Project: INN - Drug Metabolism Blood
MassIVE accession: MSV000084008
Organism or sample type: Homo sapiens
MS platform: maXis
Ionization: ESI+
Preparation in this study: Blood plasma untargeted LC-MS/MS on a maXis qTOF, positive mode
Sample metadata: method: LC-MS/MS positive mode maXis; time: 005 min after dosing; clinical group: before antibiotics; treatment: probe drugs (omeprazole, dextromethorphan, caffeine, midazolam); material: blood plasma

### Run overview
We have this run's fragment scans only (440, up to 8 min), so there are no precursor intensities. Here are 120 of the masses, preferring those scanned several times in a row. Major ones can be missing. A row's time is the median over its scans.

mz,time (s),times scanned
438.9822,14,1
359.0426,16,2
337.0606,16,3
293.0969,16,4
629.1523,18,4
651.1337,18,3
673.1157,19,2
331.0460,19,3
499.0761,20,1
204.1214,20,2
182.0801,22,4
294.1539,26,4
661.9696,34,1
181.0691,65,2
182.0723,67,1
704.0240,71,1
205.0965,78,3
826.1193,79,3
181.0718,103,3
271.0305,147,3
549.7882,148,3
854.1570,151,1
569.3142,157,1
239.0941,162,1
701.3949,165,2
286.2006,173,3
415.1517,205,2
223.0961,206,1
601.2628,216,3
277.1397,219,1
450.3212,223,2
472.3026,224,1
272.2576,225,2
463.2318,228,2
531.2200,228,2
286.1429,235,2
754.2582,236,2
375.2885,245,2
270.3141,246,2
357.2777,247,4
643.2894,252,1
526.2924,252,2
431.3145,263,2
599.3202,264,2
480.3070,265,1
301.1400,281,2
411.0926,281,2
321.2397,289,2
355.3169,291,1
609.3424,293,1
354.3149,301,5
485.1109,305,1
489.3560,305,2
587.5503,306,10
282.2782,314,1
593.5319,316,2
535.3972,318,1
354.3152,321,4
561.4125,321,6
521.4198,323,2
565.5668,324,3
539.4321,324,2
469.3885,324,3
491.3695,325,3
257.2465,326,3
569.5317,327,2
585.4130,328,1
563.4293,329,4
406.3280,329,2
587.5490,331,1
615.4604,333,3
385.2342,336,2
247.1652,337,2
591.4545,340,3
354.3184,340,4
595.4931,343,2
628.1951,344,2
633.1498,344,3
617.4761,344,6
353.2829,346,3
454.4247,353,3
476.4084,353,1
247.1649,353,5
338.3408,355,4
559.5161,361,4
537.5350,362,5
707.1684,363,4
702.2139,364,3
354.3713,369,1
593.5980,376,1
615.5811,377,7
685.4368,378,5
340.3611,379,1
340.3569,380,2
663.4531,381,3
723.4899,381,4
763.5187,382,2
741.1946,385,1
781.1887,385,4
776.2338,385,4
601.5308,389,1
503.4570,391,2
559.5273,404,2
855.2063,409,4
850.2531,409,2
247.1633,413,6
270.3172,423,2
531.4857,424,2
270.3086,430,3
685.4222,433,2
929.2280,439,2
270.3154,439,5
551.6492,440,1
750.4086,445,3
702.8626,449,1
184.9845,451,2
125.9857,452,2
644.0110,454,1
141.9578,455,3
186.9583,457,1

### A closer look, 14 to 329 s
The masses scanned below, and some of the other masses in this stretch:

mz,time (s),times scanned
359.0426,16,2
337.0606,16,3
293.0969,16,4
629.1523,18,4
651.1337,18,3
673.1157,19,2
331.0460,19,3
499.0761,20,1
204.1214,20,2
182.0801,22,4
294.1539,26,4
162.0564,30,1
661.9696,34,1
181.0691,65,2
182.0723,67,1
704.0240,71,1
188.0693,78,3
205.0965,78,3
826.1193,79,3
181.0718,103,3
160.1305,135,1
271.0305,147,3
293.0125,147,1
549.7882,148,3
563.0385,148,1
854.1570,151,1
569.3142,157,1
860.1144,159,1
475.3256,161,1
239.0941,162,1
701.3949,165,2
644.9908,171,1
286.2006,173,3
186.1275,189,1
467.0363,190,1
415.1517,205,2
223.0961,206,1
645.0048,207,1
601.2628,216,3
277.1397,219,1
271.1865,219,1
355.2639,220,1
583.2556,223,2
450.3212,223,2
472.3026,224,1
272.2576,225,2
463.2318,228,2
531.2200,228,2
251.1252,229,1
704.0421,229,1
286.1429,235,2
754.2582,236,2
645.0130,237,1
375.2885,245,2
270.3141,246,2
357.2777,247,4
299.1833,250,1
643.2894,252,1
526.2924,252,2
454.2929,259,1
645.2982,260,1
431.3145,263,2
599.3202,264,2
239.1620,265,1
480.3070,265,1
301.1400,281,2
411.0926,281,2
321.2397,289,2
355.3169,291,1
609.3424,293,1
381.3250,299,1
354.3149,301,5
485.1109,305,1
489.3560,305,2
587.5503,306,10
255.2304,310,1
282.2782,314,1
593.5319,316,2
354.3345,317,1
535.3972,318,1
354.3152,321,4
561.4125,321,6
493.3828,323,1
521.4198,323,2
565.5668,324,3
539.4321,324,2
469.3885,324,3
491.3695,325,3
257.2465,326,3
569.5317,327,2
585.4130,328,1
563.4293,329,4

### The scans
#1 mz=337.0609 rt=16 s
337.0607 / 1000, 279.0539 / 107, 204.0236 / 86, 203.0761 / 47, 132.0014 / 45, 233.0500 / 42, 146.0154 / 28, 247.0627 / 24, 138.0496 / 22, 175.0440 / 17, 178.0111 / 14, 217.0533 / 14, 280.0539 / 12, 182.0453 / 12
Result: Formula candidates: C13H13N4O5S+, score 0.24. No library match.

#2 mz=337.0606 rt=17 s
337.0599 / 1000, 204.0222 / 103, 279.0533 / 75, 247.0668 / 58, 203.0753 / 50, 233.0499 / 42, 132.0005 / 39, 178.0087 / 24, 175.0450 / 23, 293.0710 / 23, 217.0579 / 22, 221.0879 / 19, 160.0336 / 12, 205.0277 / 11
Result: Precursor loses CO2 to 293.0710. Formula candidates: C13H13N4O5S+, score 0.21. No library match.

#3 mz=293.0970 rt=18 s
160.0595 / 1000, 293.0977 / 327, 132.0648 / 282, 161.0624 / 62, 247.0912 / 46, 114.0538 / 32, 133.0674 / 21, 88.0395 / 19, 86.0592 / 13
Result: Putatively EDTA (C10H16N2O8, [M+H]+): OC(=O)CN(CCN(CC(=O)O)CC(=O)O)CC(=O)O.
Fragment ions:
  293.0977: C10H17N2O8+ precursor
  247.0912: C9H15N2O6+
  160.0595: C6H10NO4+
  132.0648: C5H10NO3+
  114.0538: C5H8NO2+
  88.0395: C3H6NO2+
  86.0592: C4H8NO+

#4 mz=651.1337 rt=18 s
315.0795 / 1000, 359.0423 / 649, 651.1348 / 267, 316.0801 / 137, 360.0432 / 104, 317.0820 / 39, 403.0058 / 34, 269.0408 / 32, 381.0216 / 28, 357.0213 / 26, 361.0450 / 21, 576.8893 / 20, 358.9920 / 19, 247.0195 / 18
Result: Formula candidates: C32H27O15+, score 0.26; C30H28NaO15+, score 0.11. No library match.

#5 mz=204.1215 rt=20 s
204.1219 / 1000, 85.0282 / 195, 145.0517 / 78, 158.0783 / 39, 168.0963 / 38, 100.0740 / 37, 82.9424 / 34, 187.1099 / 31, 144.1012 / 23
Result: Composition C9H18NO4+; not identified further.
Fragment ions:
  204.1219: C9H18NO4+ precursor
  144.1012: C7H14NO2+
  100.0740: C5H10NO+
  85.0282: C4H5O2+

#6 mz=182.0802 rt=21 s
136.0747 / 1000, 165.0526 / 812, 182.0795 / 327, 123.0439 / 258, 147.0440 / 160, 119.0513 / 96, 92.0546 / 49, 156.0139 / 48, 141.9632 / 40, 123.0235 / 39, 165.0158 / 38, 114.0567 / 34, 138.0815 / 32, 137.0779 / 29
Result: [M+H]+, C9H11NO3, NC(Cc1ccc(O)cc1)C(=O)O, Tyrosine [level 2] Isomers are not excluded.
Fragment ions:
  182.0795: C9H12NO3+ precursor
  147.0440: C9H7O2+
  136.0747: C8H10NO+
  123.0439: C7H7O2+

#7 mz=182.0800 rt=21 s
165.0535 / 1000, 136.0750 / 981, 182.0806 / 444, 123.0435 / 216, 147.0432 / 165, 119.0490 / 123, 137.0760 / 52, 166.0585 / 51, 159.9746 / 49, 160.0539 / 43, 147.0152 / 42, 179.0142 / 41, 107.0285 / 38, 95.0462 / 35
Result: Level 2: Tyrosine | C9H11NO3 | [M+H]+ | NC(Cc1ccc(O)cc1)C(=O)O.
Fragment ions:
  182.0806: C9H12NO3+ precursor
  165.0535: C9H9O3+
  147.0432: C9H7O2+
  136.0750: C8H10NO+
  123.0435: C7H7O2+
  119.0490: C8H7O+

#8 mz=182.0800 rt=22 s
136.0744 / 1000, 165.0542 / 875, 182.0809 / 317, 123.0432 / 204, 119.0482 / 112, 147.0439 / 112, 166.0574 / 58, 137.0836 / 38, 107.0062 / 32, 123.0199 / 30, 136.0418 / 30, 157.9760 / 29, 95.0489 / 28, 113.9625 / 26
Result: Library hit: Tyrosine; C9H11NO3; [M+H]+; NC(Cc1ccc(O)cc1)C(=O)O.
Fragment ions:
  182.0809: C9H12NO3+ precursor
  165.0542: C9H9O3+
  147.0439: C9H7O2+
  136.0744: C8H10NO+
  123.0432: C7H7O2+
  119.0482: C8H7O+

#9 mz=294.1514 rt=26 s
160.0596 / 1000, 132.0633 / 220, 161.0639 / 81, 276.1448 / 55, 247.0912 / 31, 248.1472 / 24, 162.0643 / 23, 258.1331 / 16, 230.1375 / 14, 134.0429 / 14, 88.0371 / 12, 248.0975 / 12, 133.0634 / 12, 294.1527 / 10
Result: Likely formula C12H23NO7 ([M+H]+, ion C12H24NO7+). Likely class: Carboxylic acids and derivatives.
Fragment ions:
  294.1527: C12H24NO7+ precursor
  276.1448: C12H22NO6+
  160.0596: C6H10NO4+

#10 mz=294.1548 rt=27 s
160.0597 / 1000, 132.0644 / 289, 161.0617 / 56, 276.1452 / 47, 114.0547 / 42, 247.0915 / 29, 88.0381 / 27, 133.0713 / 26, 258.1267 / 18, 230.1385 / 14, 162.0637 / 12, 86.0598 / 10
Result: Likely formula C12H23NO7 ([M+H]+, ion C12H24NO7+).
Fragment ions:
  276.1452: C12H22NO6+
  160.0597: C6H10NO4+
  132.0644: C5H10NO3+
  114.0547: C5H8NO2+

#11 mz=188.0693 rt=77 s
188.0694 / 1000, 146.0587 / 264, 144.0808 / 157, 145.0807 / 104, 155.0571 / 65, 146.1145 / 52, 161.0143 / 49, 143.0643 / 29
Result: Composition C11H10NO2+; not identified further.
Fragment ions:
  188.0694: C11H10NO2+ precursor
  146.0587: C9H8NO+
  144.0808: C10H10N+

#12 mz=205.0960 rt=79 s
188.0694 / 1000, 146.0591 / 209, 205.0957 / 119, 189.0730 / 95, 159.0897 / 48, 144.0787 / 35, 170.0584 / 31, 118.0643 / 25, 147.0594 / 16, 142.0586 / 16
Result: [M+H]+, C11H12N2O2, NC(Cc1c[nH]c2ccccc12)C(=O)O, Tryptophan [level 2] Could also be O=C(O)CNCc1c[nH]c2ccccc12.
Fragment ions:
  205.0957: C11H13N2O2+ precursor
  188.0694: C11H10NO2+
  170.0584: C11H8NO+
  146.0591: C9H8NO+
  118.0643: C8H8N+

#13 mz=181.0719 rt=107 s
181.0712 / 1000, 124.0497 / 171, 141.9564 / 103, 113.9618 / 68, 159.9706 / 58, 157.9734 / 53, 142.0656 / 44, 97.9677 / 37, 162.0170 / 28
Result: Likely Theophylline, Cn1c(=O)c2[nH]cnc2n(C)c1=O (C7H8N4O2, [M+H]+).

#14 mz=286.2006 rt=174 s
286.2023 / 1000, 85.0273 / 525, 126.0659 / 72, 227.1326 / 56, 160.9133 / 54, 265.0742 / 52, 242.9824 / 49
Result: Ion formula probably C15H28NO4+.
Fragment ions:
  286.2023: C15H28NO4+ precursor
  85.0273: C4H5O2+

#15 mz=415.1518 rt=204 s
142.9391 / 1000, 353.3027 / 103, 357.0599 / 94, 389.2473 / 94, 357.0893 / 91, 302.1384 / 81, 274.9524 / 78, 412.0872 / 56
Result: Formula candidates: C21H29ClKN2O2+, score 0.53. Top candidate: [M+K]+ of C21H29ClN2O2. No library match.

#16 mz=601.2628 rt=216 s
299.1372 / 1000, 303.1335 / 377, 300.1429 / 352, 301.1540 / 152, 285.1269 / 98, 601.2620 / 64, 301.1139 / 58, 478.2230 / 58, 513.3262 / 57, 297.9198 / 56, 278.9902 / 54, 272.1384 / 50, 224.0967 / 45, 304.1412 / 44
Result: Likely formula C33H36N4O7 ([M+H]+, ion C33H37N4O7+).
Fragment ions:
  601.2620: C33H37N4O7+ precursor
  478.2230: C28H32NO6+
  301.1139: C11H17N4O6+
  285.1269: C21H17O+
  272.1384: C15H18N3O2+

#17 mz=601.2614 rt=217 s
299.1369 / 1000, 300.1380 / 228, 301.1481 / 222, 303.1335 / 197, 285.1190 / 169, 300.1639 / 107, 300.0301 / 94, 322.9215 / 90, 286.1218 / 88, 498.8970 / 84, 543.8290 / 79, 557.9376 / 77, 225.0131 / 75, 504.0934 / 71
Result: Ion formula probably C33H37N4O7+. A better scan would help confirm this.
Fragment ions:
  285.1190: C11H17N4O5+
  225.0131: C8H5N2O6+

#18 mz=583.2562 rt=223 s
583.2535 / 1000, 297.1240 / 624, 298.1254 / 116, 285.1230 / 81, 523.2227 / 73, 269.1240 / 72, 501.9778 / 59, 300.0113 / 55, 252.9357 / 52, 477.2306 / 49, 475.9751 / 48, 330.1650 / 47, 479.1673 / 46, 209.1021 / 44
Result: Ion formula probably C33H35N4O6+.
Fragment ions:
  583.2535: C33H35N4O6+ precursor
  523.2227: C32H31N2O5+
  479.1673: C28H23N4O4+
  330.1650: C14H24N3O6+
  285.1230: C16H17N2O3+
  269.1240: C11H17N4O4+

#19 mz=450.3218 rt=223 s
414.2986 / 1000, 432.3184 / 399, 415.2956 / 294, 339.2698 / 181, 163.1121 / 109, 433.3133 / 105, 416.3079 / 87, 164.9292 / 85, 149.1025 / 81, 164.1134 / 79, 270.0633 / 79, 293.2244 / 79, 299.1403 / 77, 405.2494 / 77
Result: Likely formula C26H43NO5 ([M+H]+, ion C26H44NO5+).
Fragment ions:
  414.2986: C26H40NO3+
  339.2698: C24H35O+
  163.1121: C11H15O+

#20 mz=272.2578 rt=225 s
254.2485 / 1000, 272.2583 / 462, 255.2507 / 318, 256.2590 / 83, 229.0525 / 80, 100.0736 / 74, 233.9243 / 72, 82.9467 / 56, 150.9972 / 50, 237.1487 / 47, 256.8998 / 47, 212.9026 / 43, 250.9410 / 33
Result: Composition C16H34NO2+; not identified further. A better scan would help confirm this.
Possible structures for C16H33NO2 [M+H]+ (probability):
  3-dehydrohexadecasphinganine, CCCCCCCCCCCCCC(=O)C(N)CO, p=0.14
  other, p=0.86
Fragment ions:
  272.2583: C16H34NO2+ precursor
  254.2485: C16H32NO+

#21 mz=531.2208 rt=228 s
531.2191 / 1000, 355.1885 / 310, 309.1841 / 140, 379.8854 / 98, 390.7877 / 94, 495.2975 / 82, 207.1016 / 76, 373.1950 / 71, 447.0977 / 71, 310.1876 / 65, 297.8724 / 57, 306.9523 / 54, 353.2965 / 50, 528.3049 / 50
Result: Composition C26H36NaO10+; not identified further. A better scan would help confirm this.

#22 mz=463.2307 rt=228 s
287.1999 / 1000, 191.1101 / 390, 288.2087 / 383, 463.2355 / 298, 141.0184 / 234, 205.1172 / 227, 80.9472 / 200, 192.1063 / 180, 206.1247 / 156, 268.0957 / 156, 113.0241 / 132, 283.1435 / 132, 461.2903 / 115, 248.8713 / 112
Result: Ion formula probably C25H35O8+. A better scan would help confirm this.
Fragment ions:
  463.2355: C25H35O8+ precursor
  287.1999: C19H27O2+
  141.0184: C6H5O4+
  113.0241: C5H5O3+

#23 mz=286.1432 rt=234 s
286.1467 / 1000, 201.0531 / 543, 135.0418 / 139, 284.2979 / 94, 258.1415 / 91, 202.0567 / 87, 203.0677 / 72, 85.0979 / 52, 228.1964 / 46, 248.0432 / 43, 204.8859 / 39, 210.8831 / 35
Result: Composition C17H20NO3+; not identified further. A better scan would help confirm this.
Fragment ions:
  286.1467: C17H20NO3+ precursor
  201.0531: C12H9O3+

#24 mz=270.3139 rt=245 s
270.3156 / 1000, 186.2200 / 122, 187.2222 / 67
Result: Ion formula probably C18H40N+.
Fragment ions:
  270.3156: C18H40N+ precursor
  186.2200: C12H28N+

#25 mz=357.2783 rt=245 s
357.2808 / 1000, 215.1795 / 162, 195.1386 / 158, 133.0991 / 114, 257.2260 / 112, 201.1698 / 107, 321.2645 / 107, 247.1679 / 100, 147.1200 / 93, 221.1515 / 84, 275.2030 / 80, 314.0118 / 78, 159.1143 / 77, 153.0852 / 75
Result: Ion formula probably C24H37O2+.

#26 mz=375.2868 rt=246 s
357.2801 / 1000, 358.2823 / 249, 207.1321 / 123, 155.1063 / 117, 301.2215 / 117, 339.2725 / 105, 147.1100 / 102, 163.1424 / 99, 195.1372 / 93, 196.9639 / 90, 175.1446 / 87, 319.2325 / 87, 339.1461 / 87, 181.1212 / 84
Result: Ion formula probably C24H39O3+.
Fragment ions:
  357.2801: C24H37O2+
  195.1372: C12H19O2+
  181.1212: C11H17O2+
  155.1063: C9H15O2+

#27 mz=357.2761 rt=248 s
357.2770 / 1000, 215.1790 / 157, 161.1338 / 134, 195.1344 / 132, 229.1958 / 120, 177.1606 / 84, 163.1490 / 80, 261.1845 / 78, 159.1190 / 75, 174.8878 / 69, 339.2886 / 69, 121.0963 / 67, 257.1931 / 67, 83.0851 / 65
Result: Composition C24H37O2+; not identified further. A better scan would help confirm this.

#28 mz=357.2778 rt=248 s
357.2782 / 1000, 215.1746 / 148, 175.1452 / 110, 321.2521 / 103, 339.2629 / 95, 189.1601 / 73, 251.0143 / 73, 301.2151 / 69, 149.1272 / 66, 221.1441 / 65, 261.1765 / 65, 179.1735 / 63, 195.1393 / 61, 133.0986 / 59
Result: Ion formula probably C24H37O2+.

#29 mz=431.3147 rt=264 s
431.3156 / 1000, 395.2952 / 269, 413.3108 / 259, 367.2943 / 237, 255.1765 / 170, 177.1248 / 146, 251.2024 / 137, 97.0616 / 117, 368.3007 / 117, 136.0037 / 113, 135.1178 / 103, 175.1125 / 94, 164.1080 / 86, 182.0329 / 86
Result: Ion formula probably C27H43O4+.

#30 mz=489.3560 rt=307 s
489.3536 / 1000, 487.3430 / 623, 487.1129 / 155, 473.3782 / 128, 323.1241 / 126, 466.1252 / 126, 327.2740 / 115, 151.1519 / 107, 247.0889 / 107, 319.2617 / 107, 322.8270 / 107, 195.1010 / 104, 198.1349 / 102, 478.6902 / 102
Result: Composition C30H49O5+; not identified further. A better scan would help confirm this.

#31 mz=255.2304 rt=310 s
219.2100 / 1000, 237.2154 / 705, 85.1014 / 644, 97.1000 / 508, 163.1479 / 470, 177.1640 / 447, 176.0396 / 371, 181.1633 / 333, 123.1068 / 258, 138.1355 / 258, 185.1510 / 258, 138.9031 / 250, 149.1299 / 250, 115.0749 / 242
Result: Likely formula C16H30O2 ([M+H]+, ion C16H31O2+). Much of the strong signal is not assigned to this ion.

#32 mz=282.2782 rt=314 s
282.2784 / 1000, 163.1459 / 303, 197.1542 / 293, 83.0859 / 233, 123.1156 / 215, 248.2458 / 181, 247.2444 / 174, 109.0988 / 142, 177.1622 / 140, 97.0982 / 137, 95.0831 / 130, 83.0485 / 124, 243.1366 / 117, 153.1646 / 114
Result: Ion formula probably C18H36NO+.

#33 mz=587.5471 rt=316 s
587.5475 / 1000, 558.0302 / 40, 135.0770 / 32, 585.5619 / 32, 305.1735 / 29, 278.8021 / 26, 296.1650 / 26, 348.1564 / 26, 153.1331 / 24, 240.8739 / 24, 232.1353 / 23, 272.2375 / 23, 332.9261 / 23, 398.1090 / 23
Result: Composition C36H72N2NaO2+; not identified further. Another ion of the same compound would help confirm this.

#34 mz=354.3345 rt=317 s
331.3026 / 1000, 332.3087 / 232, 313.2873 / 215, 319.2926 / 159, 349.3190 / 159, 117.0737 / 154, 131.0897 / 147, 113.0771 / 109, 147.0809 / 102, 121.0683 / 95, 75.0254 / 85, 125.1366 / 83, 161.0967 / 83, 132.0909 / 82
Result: Ion formula probably C22H44NO2+. A better scan would help confirm this. Much of the strong signal is not assigned to this ion.

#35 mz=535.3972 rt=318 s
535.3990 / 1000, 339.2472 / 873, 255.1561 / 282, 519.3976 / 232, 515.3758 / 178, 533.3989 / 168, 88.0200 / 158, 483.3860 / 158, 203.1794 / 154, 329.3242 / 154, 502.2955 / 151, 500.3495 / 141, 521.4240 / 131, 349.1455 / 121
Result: Ion formula probably C32H55O6+. A better scan would help confirm this.

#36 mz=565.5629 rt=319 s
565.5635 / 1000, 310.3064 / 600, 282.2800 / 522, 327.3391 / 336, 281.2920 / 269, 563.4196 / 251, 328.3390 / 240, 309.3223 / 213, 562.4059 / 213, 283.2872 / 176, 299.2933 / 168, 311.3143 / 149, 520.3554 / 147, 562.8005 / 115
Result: Composition C36H73N2O2+; not identified further. A better scan would help confirm this.

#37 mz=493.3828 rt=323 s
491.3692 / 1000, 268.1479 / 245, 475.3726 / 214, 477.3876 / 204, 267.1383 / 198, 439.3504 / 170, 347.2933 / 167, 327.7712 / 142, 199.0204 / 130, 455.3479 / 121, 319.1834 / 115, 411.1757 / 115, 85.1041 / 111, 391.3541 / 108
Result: Ion formula probably C30H51O5+. What was isolated is the M+2 isotope of that ion.

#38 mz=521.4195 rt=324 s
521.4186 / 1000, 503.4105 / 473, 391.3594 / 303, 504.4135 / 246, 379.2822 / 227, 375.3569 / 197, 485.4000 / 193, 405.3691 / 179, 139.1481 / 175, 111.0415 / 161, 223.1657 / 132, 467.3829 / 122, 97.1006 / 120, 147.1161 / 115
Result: Ion formula probably C32H57O5+. A better scan would help confirm this.
Fragment ions:
  521.4186: C32H57O5+ precursor
  503.4105: C32H55O4+
  485.4000: C32H53O3+
  467.3829: C32H51O2+
  405.3691: C27H49O2+
  391.3594: C26H47O2+
  379.2822: C23H39O4+
  147.1161: C11H15+
  139.1481: C10H19+
  97.1006: C7H13+

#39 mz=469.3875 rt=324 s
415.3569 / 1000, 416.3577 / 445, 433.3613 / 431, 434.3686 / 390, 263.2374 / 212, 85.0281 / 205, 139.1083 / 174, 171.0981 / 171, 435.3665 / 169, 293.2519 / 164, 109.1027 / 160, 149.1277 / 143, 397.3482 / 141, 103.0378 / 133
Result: Ion formula probably C28H53O5+. A better scan would help confirm this.

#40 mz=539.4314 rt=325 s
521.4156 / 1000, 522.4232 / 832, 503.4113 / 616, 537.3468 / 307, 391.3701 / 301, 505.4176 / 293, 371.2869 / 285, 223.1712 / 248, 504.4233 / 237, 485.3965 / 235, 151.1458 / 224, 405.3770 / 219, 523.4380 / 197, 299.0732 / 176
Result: Ion formula probably C32H59O6+. A better scan would help confirm this.
Fragment ions:
  521.4156: C32H57O5+
  503.4113: C32H55O4+
  485.3965: C32H53O3+
  405.3770: C27H49O2+
  223.1712: C14H23O2+

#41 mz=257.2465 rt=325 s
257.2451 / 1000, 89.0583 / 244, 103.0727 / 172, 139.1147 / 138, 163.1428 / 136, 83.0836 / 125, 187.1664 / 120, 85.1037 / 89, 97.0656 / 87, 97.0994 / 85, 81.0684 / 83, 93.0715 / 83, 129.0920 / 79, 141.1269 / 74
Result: Composition C16H33O2+; not identified further.

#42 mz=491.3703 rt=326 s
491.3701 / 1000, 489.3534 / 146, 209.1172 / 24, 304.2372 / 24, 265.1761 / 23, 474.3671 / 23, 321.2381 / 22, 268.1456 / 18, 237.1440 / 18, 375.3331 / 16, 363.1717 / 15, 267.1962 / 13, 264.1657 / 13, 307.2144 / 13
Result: Ion formula probably C30H51O5+. A better scan would help confirm this.

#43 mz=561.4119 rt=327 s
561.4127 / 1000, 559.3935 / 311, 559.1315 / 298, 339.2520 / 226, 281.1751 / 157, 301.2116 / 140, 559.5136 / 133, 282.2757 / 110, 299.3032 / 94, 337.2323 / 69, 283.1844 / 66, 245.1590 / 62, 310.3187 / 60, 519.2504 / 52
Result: Ion formula probably C32H58NaO6+. A better scan would help confirm this.

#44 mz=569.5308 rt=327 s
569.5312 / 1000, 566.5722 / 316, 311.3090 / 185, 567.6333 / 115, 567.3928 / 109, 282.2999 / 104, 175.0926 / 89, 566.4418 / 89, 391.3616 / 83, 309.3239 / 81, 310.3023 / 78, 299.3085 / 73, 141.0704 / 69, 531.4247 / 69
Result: By mass alone: 141.0704 C11H9+. No confident formula. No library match.

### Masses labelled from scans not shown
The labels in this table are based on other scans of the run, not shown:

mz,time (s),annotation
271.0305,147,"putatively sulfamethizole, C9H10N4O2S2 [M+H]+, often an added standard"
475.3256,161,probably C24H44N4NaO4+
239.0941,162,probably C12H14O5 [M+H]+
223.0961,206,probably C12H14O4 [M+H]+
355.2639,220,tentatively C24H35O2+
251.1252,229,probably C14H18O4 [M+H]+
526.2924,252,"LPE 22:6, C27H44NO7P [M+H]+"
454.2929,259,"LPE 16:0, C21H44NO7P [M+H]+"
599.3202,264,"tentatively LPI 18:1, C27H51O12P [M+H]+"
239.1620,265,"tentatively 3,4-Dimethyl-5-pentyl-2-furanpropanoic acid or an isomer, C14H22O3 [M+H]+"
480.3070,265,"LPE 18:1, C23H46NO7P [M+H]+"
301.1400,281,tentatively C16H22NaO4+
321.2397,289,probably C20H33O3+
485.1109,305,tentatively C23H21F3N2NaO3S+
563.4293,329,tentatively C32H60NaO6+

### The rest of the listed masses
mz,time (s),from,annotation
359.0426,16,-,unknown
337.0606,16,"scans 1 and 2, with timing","probably [M+2Na-H]+ of the molecule that gives 293.0969 (putatively EDTA), usually a lab contaminant"
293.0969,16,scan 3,"putatively EDTA, C10H16N2O8 [M+H]+, usually a lab contaminant"
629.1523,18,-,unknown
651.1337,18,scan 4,unknown
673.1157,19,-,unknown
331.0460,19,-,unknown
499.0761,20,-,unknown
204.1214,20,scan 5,C9H18NO4+
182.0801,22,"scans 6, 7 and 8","putatively Tyrosine, C9H11NO3 [M+H]+"
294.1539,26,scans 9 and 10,probably C12H23NO7 [M+H]+
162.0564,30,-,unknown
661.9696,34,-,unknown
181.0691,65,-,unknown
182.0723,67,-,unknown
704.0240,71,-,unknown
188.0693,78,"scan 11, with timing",probably [M+H-NH3]+ of the molecule that gives 205.0965 (putatively Tryptophan or an isomer)
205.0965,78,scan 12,"putatively Tryptophan or an isomer, C11H12N2O2 [M+H]+"
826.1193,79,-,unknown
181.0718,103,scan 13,"likely Theophylline, C7H8N4O2 [M+H]+"
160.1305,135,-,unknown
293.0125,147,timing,"probably [M+Na]+ of the molecule that gives 271.0305 (putatively sulfamethizole), often an added standard"
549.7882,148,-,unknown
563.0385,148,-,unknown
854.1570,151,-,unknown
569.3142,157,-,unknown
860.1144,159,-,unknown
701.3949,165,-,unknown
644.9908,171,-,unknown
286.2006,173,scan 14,tentatively C15H28NO4+
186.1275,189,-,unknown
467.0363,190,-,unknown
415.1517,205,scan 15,unknown
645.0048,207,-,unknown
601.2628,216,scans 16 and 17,probably C33H36N4O7 [M+H]+
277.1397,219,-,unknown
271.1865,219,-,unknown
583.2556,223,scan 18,tentatively C33H35N4O6+
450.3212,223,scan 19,probably C26H43NO5 [M+H]+
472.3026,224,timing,probably [M+Na]+ of the molecule that gives 450.3212 (C26H43NO5)
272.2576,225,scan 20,probably C16H34NO2+
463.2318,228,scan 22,tentatively C25H35O8+
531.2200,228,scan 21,probably C26H36NaO10+
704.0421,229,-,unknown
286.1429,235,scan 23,probably C17H20NO3+
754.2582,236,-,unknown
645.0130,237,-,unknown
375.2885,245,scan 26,tentatively C24H39O3+
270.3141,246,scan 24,tentatively C18H40N+
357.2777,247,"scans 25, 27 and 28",tentatively C24H37O2+
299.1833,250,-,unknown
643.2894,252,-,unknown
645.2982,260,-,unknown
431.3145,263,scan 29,tentatively C27H43O4+
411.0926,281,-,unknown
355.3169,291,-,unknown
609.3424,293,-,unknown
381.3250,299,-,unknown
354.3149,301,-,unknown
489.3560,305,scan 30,probably C30H49O5+
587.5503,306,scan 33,probably C36H72N2NaO2+
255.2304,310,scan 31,probably C16H30O2 [M+H]+ (the spectrum may be mixed)
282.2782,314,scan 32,tentatively C18H36NO+
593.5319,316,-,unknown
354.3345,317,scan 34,tentatively C22H44NO2+ (the spectrum may be mixed)
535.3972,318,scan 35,tentatively C32H55O6+
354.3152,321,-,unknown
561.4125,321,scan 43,tentatively C32H58NaO6+
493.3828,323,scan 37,perhaps an isotope peak of C30H51O5+
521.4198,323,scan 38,tentatively C32H57O5+
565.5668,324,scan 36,probably C36H73N2O2+
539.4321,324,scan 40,tentatively C32H59O6+
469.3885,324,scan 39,tentatively C28H53O5+
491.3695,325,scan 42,tentatively C30H51O5+
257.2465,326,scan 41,probably C16H33O2+
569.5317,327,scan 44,unknown
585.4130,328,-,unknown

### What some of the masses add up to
- At 16 s, 2 masses probably come from one molecule, putatively EDTA (C10H16N2O8), usually a lab contaminant: 293.0969 [M+H]+ and 337.0606 [M+2Na-H]+.
- At 78 s, 2 masses probably come from one molecule, putatively Tryptophan or an isomer (C11H12N2O2): 205.0965 [M+H]+ and 188.0693 [M+H-NH3]+.
- At 147 s, 2 masses probably come from one molecule, putatively sulfamethizole (C9H10N4O2S2), often an added standard: 271.0305 [M+H]+ and 293.0125 [M+Na]+.
- At 223 s, 2 masses probably come from one molecule, C26H43NO5: 450.3212 [M+H]+ and 472.3026 [M+Na]+.